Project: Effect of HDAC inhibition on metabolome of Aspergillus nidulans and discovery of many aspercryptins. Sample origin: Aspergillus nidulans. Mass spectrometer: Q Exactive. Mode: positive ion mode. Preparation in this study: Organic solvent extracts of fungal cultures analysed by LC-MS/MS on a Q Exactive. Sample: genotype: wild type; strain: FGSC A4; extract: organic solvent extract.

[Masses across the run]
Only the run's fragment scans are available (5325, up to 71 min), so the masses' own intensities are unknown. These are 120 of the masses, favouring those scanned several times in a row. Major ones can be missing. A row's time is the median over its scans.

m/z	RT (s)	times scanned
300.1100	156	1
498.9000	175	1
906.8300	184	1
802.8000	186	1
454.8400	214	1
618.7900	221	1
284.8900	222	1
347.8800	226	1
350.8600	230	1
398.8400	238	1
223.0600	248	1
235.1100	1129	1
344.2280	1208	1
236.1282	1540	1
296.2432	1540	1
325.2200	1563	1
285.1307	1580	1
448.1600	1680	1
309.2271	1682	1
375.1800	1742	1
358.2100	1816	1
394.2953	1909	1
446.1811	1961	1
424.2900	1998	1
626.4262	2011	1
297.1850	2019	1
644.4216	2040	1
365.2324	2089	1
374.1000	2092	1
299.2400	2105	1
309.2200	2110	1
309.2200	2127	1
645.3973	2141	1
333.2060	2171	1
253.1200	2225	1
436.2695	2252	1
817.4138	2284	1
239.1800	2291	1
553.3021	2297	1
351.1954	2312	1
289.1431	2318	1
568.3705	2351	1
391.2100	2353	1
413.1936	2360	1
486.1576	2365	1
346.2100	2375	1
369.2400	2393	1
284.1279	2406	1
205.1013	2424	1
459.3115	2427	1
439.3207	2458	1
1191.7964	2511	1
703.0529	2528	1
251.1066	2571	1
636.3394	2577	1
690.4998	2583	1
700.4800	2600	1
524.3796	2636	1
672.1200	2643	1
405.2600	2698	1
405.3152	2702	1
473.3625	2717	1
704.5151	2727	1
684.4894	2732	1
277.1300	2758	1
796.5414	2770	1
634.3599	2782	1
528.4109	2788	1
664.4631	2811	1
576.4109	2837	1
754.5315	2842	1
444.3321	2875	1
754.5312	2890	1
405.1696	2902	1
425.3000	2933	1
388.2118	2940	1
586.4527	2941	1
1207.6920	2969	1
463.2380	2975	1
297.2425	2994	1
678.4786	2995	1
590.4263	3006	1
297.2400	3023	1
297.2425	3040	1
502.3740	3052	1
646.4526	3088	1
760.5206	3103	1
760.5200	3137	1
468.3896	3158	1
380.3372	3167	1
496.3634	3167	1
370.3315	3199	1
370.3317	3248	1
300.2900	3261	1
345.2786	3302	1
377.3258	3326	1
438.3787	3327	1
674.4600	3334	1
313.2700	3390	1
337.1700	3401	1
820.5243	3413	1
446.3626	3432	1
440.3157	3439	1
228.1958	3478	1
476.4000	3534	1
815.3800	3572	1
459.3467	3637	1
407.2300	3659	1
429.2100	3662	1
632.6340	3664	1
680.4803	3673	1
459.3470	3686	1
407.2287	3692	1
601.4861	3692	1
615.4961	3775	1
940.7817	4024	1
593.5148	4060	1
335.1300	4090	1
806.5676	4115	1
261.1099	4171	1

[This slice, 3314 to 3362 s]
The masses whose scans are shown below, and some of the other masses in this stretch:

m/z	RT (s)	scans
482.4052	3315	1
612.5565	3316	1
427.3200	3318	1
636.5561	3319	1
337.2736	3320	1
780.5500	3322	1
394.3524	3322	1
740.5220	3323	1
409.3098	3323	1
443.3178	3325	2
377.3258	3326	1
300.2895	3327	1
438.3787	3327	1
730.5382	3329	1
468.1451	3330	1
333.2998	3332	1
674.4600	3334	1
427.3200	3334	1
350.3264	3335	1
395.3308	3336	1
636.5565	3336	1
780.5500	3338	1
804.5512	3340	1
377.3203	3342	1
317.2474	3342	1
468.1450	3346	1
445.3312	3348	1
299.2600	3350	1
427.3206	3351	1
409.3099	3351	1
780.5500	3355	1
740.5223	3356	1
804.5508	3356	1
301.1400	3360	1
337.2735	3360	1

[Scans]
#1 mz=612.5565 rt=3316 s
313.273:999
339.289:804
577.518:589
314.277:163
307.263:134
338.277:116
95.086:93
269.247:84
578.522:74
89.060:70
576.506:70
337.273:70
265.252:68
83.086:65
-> Fragments are those of a diacylglycerol. Mass fits DG 16:0_18:1, C37H70O5, as [M+NH4]+.
Peak formulas, by exact mass:
- 83.086 = C6H11+
- 95.086 = C7H11+
- 265.252 = C18H33O+
- 339.289 = C21H39O3+

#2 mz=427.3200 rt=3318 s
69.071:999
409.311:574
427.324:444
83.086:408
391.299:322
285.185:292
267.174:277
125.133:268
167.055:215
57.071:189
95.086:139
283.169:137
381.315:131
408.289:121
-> Composition C28H43O3+; not identified further. (p = 1.00). Likely class: Steroids and steroid derivatives.
Peak formulas, by exact mass:
- 57.071 = C4H9+
- 69.071 = C5H9+
- 83.086 = C6H11+
- 95.086 = C7H11+
- 125.133 = C9H17+
- 267.174 = C19H23O+
- 283.169 = C19H23O2+
- 285.185 = C19H25O2+
- 381.315 = C27H41O+ (loss of CH2O2)
- 391.299 = C28H39O+ (loss of 2 H2O)
- 409.311 = C28H41O2+ (loss of H2O)
- 427.324 = C28H43O3+ precursor

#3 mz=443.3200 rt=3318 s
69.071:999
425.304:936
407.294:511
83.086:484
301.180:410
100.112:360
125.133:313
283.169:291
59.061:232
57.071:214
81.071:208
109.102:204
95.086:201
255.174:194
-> Low-mass fragments fit 125.133 C9H17+, 109.102 C8H13+, 100.112 C6H14N+, 95.086 C7H11+, 83.086 C6H11+, 81.071 C6H9+, 69.071 C5H9+.

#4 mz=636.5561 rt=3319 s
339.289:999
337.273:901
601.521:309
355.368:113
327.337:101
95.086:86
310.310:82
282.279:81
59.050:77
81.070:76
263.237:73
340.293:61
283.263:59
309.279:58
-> Level 3: DG 18:1_18:2 | C39H70O5 | [M+NH4]+. Double-bond positions are not determined.
Peak formulas, by exact mass:
- 59.050 = C3H7O+
- 81.070 = C6H9+
- 95.086 = C7H11+
- 263.237 = C18H31O+
- 282.279 = C18H36NO+
- 283.263 = C18H35O2+
- 309.279 = C20H37O2+
- 310.310 = C20H40NO+
- 337.273 = C21H37O3+
- 339.289 = C21H39O3+
- 601.521 = C39H69O4+ (loss of H2O + NH3)

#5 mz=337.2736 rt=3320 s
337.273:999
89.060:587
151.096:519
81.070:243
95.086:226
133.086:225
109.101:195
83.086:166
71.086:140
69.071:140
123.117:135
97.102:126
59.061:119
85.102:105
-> Composition C21H37O3+; not identified further. (p = 0.99).
Peak formulas, by exact mass:
- 69.071 = C5H9+
- 71.086 = C5H11+
- 81.070 = C6H9+
- 83.086 = C6H11+
- 85.102 = C6H13+
- 95.086 = C7H11+
- 97.102 = C7H13+
- 109.101 = C8H13+
- 123.117 = C9H15+
- 337.273 = C21H37O3+ precursor

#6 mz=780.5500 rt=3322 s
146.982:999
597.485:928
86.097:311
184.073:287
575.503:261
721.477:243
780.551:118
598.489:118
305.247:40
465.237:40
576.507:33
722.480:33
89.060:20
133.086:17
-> C42H80NNaO8P+; most likely C42H80NO8P as [M+Na]+. No structure assigned. (p = 0.98). Likely class: Glycerophospholipids.
Peak formulas, by exact mass:
- 86.097 = C5H12N+
- 146.982 = C2H5NaO4P+
- 305.247 = C20H33O2+
- 465.237 = C23H39NaO6P+
- 780.551 = C42H80NNaO8P+ precursor

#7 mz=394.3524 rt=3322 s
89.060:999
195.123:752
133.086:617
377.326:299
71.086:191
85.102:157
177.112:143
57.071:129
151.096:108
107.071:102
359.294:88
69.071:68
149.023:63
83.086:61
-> C21H48NO5+; most likely C21H44O5 as [M+NH4]+. No structure assigned. (p = 0.97).
Peak formulas, by exact mass:
- 57.071 = C4H9+
- 69.071 = C5H9+
- 71.086 = C5H11+
- 83.086 = C6H11+
- 85.102 = C6H13+
- 107.071 = C4H11O3+
- 151.096 = C6H15O4+
- 195.123 = C8H19O5+
- 377.326 = C21H45O5+ (loss of NH3)

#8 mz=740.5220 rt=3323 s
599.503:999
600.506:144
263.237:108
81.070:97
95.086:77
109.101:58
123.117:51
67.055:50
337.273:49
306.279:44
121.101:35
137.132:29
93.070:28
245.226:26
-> [M+H]+ of PE 36:4, C41H74NO8P (rule-based lipid annotation). Sum composition; the individual chains are not resolved.
Peak formulas, by exact mass:
- 67.055 = C5H7+
- 81.070 = C6H9+
- 95.086 = C7H11+
- 109.101 = C8H13+
- 123.117 = C9H15+
- 263.237 = C18H31O+
- 306.279 = C20H36NO+

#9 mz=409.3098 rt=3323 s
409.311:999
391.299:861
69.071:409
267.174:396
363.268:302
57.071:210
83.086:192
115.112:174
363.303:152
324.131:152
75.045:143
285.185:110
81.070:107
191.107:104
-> Composition C28H41O2+; not identified further. (p = 1.00). Likely class: Steroids and steroid derivatives.
Peak formulas, by exact mass:
- 57.071 = C4H9+
- 69.071 = C5H9+
- 75.045 = C3H7O2+
- 81.070 = C6H9+
- 83.086 = C6H11+
- 115.112 = C7H15O+
- 191.107 = C12H15O2+
- 267.174 = C19H23O+
- 285.185 = C19H25O2+
- 363.268 = C26H35O+ (loss of C2H6O)
- 391.299 = C28H39O+ (loss of H2O)
- 409.311 = C28H41O2+ precursor

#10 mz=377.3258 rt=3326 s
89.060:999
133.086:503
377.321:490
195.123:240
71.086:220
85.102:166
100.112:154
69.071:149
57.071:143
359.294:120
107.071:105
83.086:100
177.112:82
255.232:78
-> Elutes with scan 7, and the two masses fit one molecule, C21H44O5, as [M+NH4]+ there and [M+H]+ here. [M+H]+ of C21H44O5; a weak lead is 2-[2-[2-(2-tridecoxyethoxy)ethoxy]ethoxy]ethanol, CCCCCCCCCCCCCOCCOCCOCCOCCO or something close to it. (p = 0.54). Likely class: Organooxygen compounds.
Peak formulas, by exact mass:
- 57.071 = C4H9+
- 69.071 = C5H9+
- 71.086 = C5H11+
- 83.086 = C6H11+
- 85.102 = C6H13+
- 107.071 = C4H11O3+
- 195.123 = C8H19O5+

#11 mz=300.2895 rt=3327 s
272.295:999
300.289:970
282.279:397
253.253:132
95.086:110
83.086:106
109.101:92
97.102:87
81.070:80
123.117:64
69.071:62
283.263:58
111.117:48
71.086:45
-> C18H38NO2+; most likely C18H37NO2 as [M+H]+. No structure assigned. (p = 0.74).
Peak formulas, by exact mass:
- 69.071 = C5H9+
- 71.086 = C5H11+
- 81.070 = C6H9+
- 83.086 = C6H11+
- 95.086 = C7H11+
- 97.102 = C7H13+
- 109.101 = C8H13+
- 111.117 = C8H15+
- 123.117 = C9H15+
- 253.253 = C17H33O+ (loss of CH5NO)
- 272.295 = C17H38NO+ (loss of CO)
- 282.279 = C18H36NO+ (loss of H2O)
- 283.263 = C18H35O2+ (loss of NH3)
- 300.289 = C18H38NO2+ precursor

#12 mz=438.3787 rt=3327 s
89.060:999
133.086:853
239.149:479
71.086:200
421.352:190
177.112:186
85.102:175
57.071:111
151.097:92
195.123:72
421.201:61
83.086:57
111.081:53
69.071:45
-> C23H52NO6+; most likely C23H48O6 as [M+NH4]+. No structure assigned. (p = 0.98). Likely class: Organooxygen compounds.
Peak formulas, by exact mass:
- 57.071 = C4H9+
- 69.071 = C5H9+
- 71.086 = C5H11+
- 83.086 = C6H11+
- 85.102 = C6H13+
- 111.081 = C7H11O+
- 151.097 = C6H15O4+
- 195.123 = C8H19O5+
- 239.149 = C10H23O6+

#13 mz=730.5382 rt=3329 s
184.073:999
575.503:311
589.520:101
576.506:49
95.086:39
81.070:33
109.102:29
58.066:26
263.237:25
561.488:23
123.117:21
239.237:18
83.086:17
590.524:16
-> Composition C40H77NO8P+; not identified further. (p = 0.93).
Peak formulas, by exact mass:
- 184.073 = C5H15NO4P+
- 575.503 = C37H67O4+
- 589.520 = C38H69O4+

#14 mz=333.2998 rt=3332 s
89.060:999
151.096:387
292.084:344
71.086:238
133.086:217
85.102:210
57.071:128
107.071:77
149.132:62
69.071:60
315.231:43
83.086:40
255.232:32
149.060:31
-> [M+H]+ of C19H40O4; a weak lead is 2-[2-(2-tridecoxyethoxy)ethoxy]ethanol, CCCCCCCCCCCCCOCCOCCOCCO or something close to it. (p = 0.61). Likely class: Organooxygen compounds.
Peak formulas, by exact mass:
- 57.071 = C4H9+
- 69.071 = C5H9+
- 71.086 = C5H11+
- 85.102 = C6H13+
- 107.071 = C4H11O3+
- 149.132 = C11H17+
- 151.096 = C6H15O4+

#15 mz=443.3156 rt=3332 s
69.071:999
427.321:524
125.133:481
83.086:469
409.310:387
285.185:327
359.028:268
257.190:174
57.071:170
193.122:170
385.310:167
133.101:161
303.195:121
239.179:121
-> Best ion formula, uncertain: C28H43O4+. (p = 0.84).
Peak formulas, by exact mass:
- 57.071 = C4H9+
- 69.071 = C5H9+
- 83.086 = C6H11+
- 125.133 = C9H17+
- 133.101 = C10H13+
- 193.122 = C12H17O2+
- 239.179 = C18H23+
- 257.190 = C18H25O+
- 285.185 = C19H25O2+
- 303.195 = C19H27O3+
- 385.310 = C26H41O2+ (loss of C2H2O2)

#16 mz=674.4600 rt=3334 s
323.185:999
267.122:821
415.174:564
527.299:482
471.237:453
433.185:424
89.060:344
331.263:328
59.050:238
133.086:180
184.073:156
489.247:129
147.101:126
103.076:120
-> Best ion formula, uncertain: C39H64NO8+.

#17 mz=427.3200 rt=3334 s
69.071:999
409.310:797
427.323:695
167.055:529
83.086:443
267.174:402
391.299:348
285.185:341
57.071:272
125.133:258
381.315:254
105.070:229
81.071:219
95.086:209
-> C28H43O3+; most likely C28H42O3 as [M+H]+. No structure assigned. (p = 0.78). Likely class: Steroids and steroid derivatives.
Ranked candidates for C28H42O3 [M+H]+:
- 5,8-Epidioxyergosta-6,9(11),22-trien-3-ol, CC(C)C(C)C=CC(C)C1CCC2C34C=CC5(CC(O)CCC5(C)C3=CCC12C)OO4: 7%
- CC(C)C(C)C=CC(C)C1CCC2C3C(=O)C4OC45CC(O)CCC5(C)C3=CCC12C: 6%
- something else: 87%
Peak formulas, by exact mass:
- 57.071 = C4H9+
- 69.071 = C5H9+
- 81.071 = C6H9+
- 83.086 = C6H11+
- 95.086 = C7H11+
- 105.070 = C8H9+
- 125.133 = C9H17+
- 267.174 = C19H23O+
- 285.185 = C19H25O2+
- 391.299 = C28H39O+ (loss of 2 H2O)
- 409.310 = C28H41O2+ (loss of H2O)
- 427.323 = C28H43O3+ precursor

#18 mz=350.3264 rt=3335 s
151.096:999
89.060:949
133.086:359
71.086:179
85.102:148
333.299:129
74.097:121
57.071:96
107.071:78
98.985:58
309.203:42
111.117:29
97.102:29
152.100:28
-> Elutes with scan 14, and the two masses fit one molecule, C19H40O4, as [M+H]+ there and [M+NH4]+ here. [M+NH4]+ of C19H40O4; a weak lead is 2-[2-(2-tridecoxyethoxy)ethoxy]ethanol, CCCCCCCCCCCCCOCCOCCOCCO or something close to it. (p = 0.57).
Peak formulas, by exact mass:
- 57.071 = C4H9+
- 71.086 = C5H11+
- 85.102 = C6H13+
- 107.071 = C4H11O3+
- 151.096 = C6H15O4+

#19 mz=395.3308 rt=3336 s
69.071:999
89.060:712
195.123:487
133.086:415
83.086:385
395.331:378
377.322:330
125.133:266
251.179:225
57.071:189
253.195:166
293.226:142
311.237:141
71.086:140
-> Composition C28H43O+; not identified further. (p = 1.00). Likely class: Steroids and steroid derivatives.
Peak formulas, by exact mass:
- 57.071 = C4H9+
- 69.071 = C5H9+
- 71.086 = C5H11+
- 83.086 = C6H11+
- 125.133 = C9H17+
- 251.179 = C19H23+
- 253.195 = C19H25+
- 293.226 = C22H29+
- 311.237 = C22H31O+ (loss of C6H12)
- 377.322 = C28H41+ (loss of H2O)
- 395.331 = C28H43O+ precursor

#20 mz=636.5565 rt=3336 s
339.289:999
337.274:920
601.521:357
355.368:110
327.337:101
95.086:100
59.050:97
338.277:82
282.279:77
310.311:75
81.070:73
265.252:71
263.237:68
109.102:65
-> Lipid: DG 18:1_18:2 (C39H70O5, [M+NH4]+). Chain lengths come from the fragments; sn-positions and double-bond positions are open.
Peak formulas, by exact mass:
- 59.050 = C3H7O+
- 81.070 = C6H9+
- 95.086 = C7H11+
- 109.102 = C8H13+
- 263.237 = C18H31O+
- 265.252 = C18H33O+
- 282.279 = C18H36NO+
- 310.311 = C20H40NO+
- 337.274 = C21H37O3+
- 339.289 = C21H39O3+
- 601.521 = C39H69O4+ (loss of H2O + NH3)

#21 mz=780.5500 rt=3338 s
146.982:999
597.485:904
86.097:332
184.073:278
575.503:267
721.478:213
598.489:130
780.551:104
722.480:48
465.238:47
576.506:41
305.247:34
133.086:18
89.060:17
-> C42H80NNaO8P+; most likely C42H80NO8P as [M+Na]+. No structure assigned. (p = 0.98). Likely class: Glycerophospholipids.
Peak formulas, by exact mass:
- 86.097 = C5H12N+
- 146.982 = C2H5NaO4P+
- 465.238 = C23H39NaO6P+
- 721.478 = C39H71NaO8P+ (loss of C3H9N)
- 780.551 = C42H80NNaO8P+ precursor

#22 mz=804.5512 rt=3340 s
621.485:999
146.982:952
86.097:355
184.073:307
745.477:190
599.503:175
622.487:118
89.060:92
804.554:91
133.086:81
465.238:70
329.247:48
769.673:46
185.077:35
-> C44H80NNaO8P+; most likely C44H80NO8P as [M+Na]+. No structure assigned. (p = 0.92). Likely class: Glycerophospholipids.
Peak formulas, by exact mass:
- 86.097 = C5H12N+
- 146.982 = C2H5NaO4P+
- 329.247 = C22H33O2+
- 465.238 = C23H39NaO6P+
- 745.477 = C41H71NaO8P+ (loss of C3H9N)
- 804.554 = C44H80NNaO8P+ precursor

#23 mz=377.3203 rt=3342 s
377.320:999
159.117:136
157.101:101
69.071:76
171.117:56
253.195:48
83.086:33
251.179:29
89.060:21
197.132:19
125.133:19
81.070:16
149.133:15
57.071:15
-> Composition C28H41+; not identified further. (p = 0.99).
Ranked candidates for C28H44O2 [M+H-2H2O]+:
- CC1=C(C=CC2=CCCC3(C)C2CCC3C(C)C=CC(C)C(C)C)CC(O)CC1O: 6%
- CC(C)C(C)C=CC(C)C1CCC2C3=C(CCC21C)C1(C)CCC(O)CC1(O)C=C3 (in silico): 5%
- something else: 89%
Peak formulas, by exact mass:
- 57.071 = C4H9+
- 69.071 = C5H9+
- 81.070 = C6H9+
- 83.086 = C6H11+
- 125.133 = C9H17+
- 149.133 = C11H17+
- 157.101 = C12H13+
- 159.117 = C12H15+
- 171.117 = C13H15+
- 197.132 = C15H17+
- 251.179 = C19H23+
- 253.195 = C19H25+
- 377.320 = C28H41+ precursor

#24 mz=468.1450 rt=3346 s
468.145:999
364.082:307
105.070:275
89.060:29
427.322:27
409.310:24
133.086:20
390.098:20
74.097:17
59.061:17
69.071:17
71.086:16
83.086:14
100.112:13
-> Formula candidates: C28H22NO6+, score 0.52. Assuming C28H22NO6+: fragments: 390.098 C22H16NO6+, 364.082 C20H14NO6+, 105.070 C8H9+, 83.086 C6H11+, 69.071 C5H9+.

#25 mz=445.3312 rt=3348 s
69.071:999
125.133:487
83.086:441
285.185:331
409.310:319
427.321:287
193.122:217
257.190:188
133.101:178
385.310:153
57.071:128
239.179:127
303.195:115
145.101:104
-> Composition C28H45O4+; not identified further. (p = 1.00).
Peak formulas, by exact mass:
- 57.071 = C4H9+
- 69.071 = C5H9+
- 83.086 = C6H11+
- 125.133 = C9H17+
- 133.101 = C10H13+
- 145.101 = C11H13+
- 193.122 = C12H17O2+
- 239.179 = C18H23+
- 257.190 = C18H25O+
- 285.185 = C19H25O2+
- 303.195 = C19H27O3+
- 385.310 = C26H41O2+ (loss of C2H4O2)
- 409.310 = C28H41O2+ (loss of 2 H2O)
- 427.321 = C28H43O3+ (loss of H2O)

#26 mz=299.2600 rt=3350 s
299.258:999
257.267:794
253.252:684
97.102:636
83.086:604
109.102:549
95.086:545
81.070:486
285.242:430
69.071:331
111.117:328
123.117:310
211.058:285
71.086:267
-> Low-mass fragments fit 123.117 C9H15+, 111.117 C8H15+, 109.102 C8H13+, 97.102 C7H13+, 95.086 C7H11+, 83.086 C6H11+, 81.070 C6H9+, 71.086 C5H11+, 69.071 C5H9+.

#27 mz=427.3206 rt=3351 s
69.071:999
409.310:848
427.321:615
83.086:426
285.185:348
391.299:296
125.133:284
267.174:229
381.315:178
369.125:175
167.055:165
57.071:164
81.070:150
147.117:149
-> Composition C28H43O3+; not identified further. (p = 1.00).
Peak formulas, by exact mass:
- 57.071 = C4H9+
- 69.071 = C5H9+
- 81.070 = C6H9+
- 83.086 = C6H11+
- 125.133 = C9H17+
- 147.117 = C11H15+
- 267.174 = C19H23O+
- 285.185 = C19H25O2+
- 381.315 = C27H41O+ (loss of CH2O2)
- 391.299 = C28H39O+ (loss of 2 H2O)
- 409.310 = C28H41O2+ (loss of H2O)
- 427.321 = C28H43O3+ precursor

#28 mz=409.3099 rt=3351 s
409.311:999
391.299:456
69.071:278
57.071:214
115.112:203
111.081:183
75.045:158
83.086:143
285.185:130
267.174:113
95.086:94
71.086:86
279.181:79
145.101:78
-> Composition C28H41O2+; not identified further. (p = 0.99).
Peak formulas, by exact mass:
- 57.071 = C4H9+
- 69.071 = C5H9+
- 71.086 = C5H11+
- 75.045 = C3H7O2+
- 83.086 = C6H11+
- 95.086 = C7H11+
- 111.081 = C7H11O+
- 115.112 = C7H15O+
- 145.101 = C11H13+
- 267.174 = C19H23O+
- 285.185 = C19H25O2+
- 391.299 = C28H39O+ (loss of H2O)
- 409.311 = C28H41O2+ precursor

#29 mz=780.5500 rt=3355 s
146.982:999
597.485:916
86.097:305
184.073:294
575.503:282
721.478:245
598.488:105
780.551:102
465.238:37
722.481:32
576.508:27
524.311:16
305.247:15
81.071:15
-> C42H80NNaO8P+; most likely C42H80NO8P as [M+Na]+. No structure assigned. (p = 0.98).
Peak formulas, by exact mass:
- 86.097 = C5H12N+
- 146.982 = C2H5NaO4P+
- 721.478 = C39H71NaO8P+ (loss of C3H9N)
- 780.551 = C42H80NNaO8P+ precursor

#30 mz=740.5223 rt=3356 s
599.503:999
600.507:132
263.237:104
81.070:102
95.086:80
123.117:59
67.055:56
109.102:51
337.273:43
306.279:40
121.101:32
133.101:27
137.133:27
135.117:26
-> Level 3: PE 36:4 | C41H74NO8P | [M+H]+. Sum composition; the individual chains are not resolved.
Peak formulas, by exact mass:
- 67.055 = C5H7+
- 81.070 = C6H9+
- 95.086 = C7H11+
- 109.102 = C8H13+
- 123.117 = C9H15+
- 263.237 = C18H31O+
- 306.279 = C20H36NO+
- 337.273 = C21H37O3+
- 599.503 = C39H67O4+

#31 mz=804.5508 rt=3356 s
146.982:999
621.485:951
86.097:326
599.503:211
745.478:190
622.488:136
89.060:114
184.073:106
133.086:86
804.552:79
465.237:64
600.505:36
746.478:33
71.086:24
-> C44H80NNaO8P+; most likely C44H80NO8P as [M+Na]+. No structure assigned. (p = 0.92).
Peak formulas, by exact mass:
- 86.097 = C5H12N+
- 146.982 = C2H5NaO4P+
- 745.478 = C41H71NaO8P+ (loss of C3H9N)
- 804.552 = C44H80NNaO8P+ precursor

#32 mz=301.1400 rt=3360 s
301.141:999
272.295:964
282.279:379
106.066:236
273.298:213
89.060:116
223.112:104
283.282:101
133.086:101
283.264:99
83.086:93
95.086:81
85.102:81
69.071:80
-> Low-mass fragments fit 133.086 C6H13O3+, 106.066 C7H8N+, 95.086 C7H11+, 89.060 C4H9O2+, 85.102 C6H13+, 83.086 C6H11+, 69.071 C5H9+.

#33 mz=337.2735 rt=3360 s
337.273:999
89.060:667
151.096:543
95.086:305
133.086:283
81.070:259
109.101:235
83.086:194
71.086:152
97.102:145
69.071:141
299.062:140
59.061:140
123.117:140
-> Composition C21H37O3+; not identified further. (p = 0.99).
Peak formulas, by exact mass:
- 69.071 = C5H9+
- 71.086 = C5H11+
- 81.070 = C6H9+
- 83.086 = C6H11+
- 95.086 = C7H11+
- 97.102 = C7H13+
- 109.101 = C8H13+
- 123.117 = C9H15+
- 337.273 = C21H37O3+ precursor

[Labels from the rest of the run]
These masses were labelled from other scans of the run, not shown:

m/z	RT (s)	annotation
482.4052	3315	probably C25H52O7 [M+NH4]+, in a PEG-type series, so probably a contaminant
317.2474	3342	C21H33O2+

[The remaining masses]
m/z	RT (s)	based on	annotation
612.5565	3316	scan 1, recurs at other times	DG 16:0_18:1, C37H70O5 [M+NH4]+ (perhaps background, or a peak's tail)
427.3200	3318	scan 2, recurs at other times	C28H43O3+ (perhaps background, or a peak's tail)
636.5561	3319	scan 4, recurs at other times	DG 18:1_18:2, C39H70O5 [M+NH4]+ (perhaps background, or a peak's tail)
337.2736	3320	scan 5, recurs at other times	C21H37O3+ (perhaps background, or a peak's tail)
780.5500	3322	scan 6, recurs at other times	probably C42H80NO8P [M+Na]+ (perhaps background, or a peak's tail)
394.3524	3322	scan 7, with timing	probably [M+NH4]+ of the molecule that gives 377.3258 (C21H44O5), usually a lab contaminant
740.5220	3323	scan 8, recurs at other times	PE 36:4, C41H74NO8P [M+H]+ (perhaps background, or a peak's tail)
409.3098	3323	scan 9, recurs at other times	C28H41O2+ (perhaps background, or a peak's tail)
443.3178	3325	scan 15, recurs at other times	tentatively C28H43O4+ (perhaps background, or a peak's tail)
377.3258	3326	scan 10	tentatively 2-[2-[2-(2-tridecoxyethoxy)ethoxy]ethoxy]ethanol or an isomer, C21H44O5 [M+H]+, usually a lab contaminant
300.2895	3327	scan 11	probably C18H37NO2 [M+H]+
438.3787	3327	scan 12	probably C23H48O6 [M+NH4]+, in a PEG-type series, so probably a contaminant
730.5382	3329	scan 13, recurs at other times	C40H77NO8P+ (perhaps background, or a peak's tail)
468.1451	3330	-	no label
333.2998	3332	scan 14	tentatively 2-[2-(2-tridecoxyethoxy)ethoxy]ethanol or an isomer, C19H40O4 [M+H]+, usually a lab contaminant
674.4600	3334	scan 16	tentatively C39H64NO8+
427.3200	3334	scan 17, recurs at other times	probably C28H42O3 [M+H]+ (perhaps background, or a peak's tail)
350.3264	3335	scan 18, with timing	probably [M+NH4]+ of the molecule that gives 333.2998 (tentatively 2-[2-(2-tridecoxyethoxy)ethoxy]ethanol or an isomer), usually a lab contaminant
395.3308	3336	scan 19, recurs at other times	C28H43O+ (perhaps background, or a peak's tail)
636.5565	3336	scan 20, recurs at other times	DG 18:1_18:2, C39H70O5 [M+NH4]+ (perhaps background, or a peak's tail)
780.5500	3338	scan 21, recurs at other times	probably C42H80NO8P [M+Na]+ (perhaps background, or a peak's tail)
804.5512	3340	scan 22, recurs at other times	probably C44H80NO8P [M+Na]+ (perhaps background, or a peak's tail)
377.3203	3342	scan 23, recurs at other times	C28H41+ (perhaps background, or a peak's tail)
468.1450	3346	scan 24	no label
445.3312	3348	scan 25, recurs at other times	C28H45O4+ (perhaps background, or a peak's tail)
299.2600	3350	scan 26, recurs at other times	no label (perhaps background, or a peak's tail)
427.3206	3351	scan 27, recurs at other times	C28H43O3+ (perhaps background, or a peak's tail)
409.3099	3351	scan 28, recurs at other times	C28H41O2+ (perhaps background, or a peak's tail)
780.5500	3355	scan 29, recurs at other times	probably C42H80NO8P [M+Na]+ (perhaps background, or a peak's tail)
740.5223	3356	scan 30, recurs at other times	PE 36:4, C41H74NO8P [M+H]+ (perhaps background, or a peak's tail)
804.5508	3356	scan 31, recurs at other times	probably C44H80NO8P [M+Na]+ (perhaps background, or a peak's tail)
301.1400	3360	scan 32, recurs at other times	no label (perhaps background, or a peak's tail)
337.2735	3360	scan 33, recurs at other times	C21H37O3+ (perhaps background, or a peak's tail)

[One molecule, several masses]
- At 3326 s, 2 masses probably come from one molecule, tentatively 2-[2-[2-(2-tridecoxyethoxy)ethoxy]ethoxy]ethanol or an isomer (C21H44O5), usually a lab contaminant: 377.3258 [M+H]+ and 394.3524 [M+NH4]+.
- At 3332 s, 2 masses probably come from one molecule, tentatively 2-[2-(2-tridecoxyethoxy)ethoxy]ethanol or an isomer (C19H40O4), usually a lab contaminant: 333.2998 [M+H]+ and 350.3264 [M+NH4]+.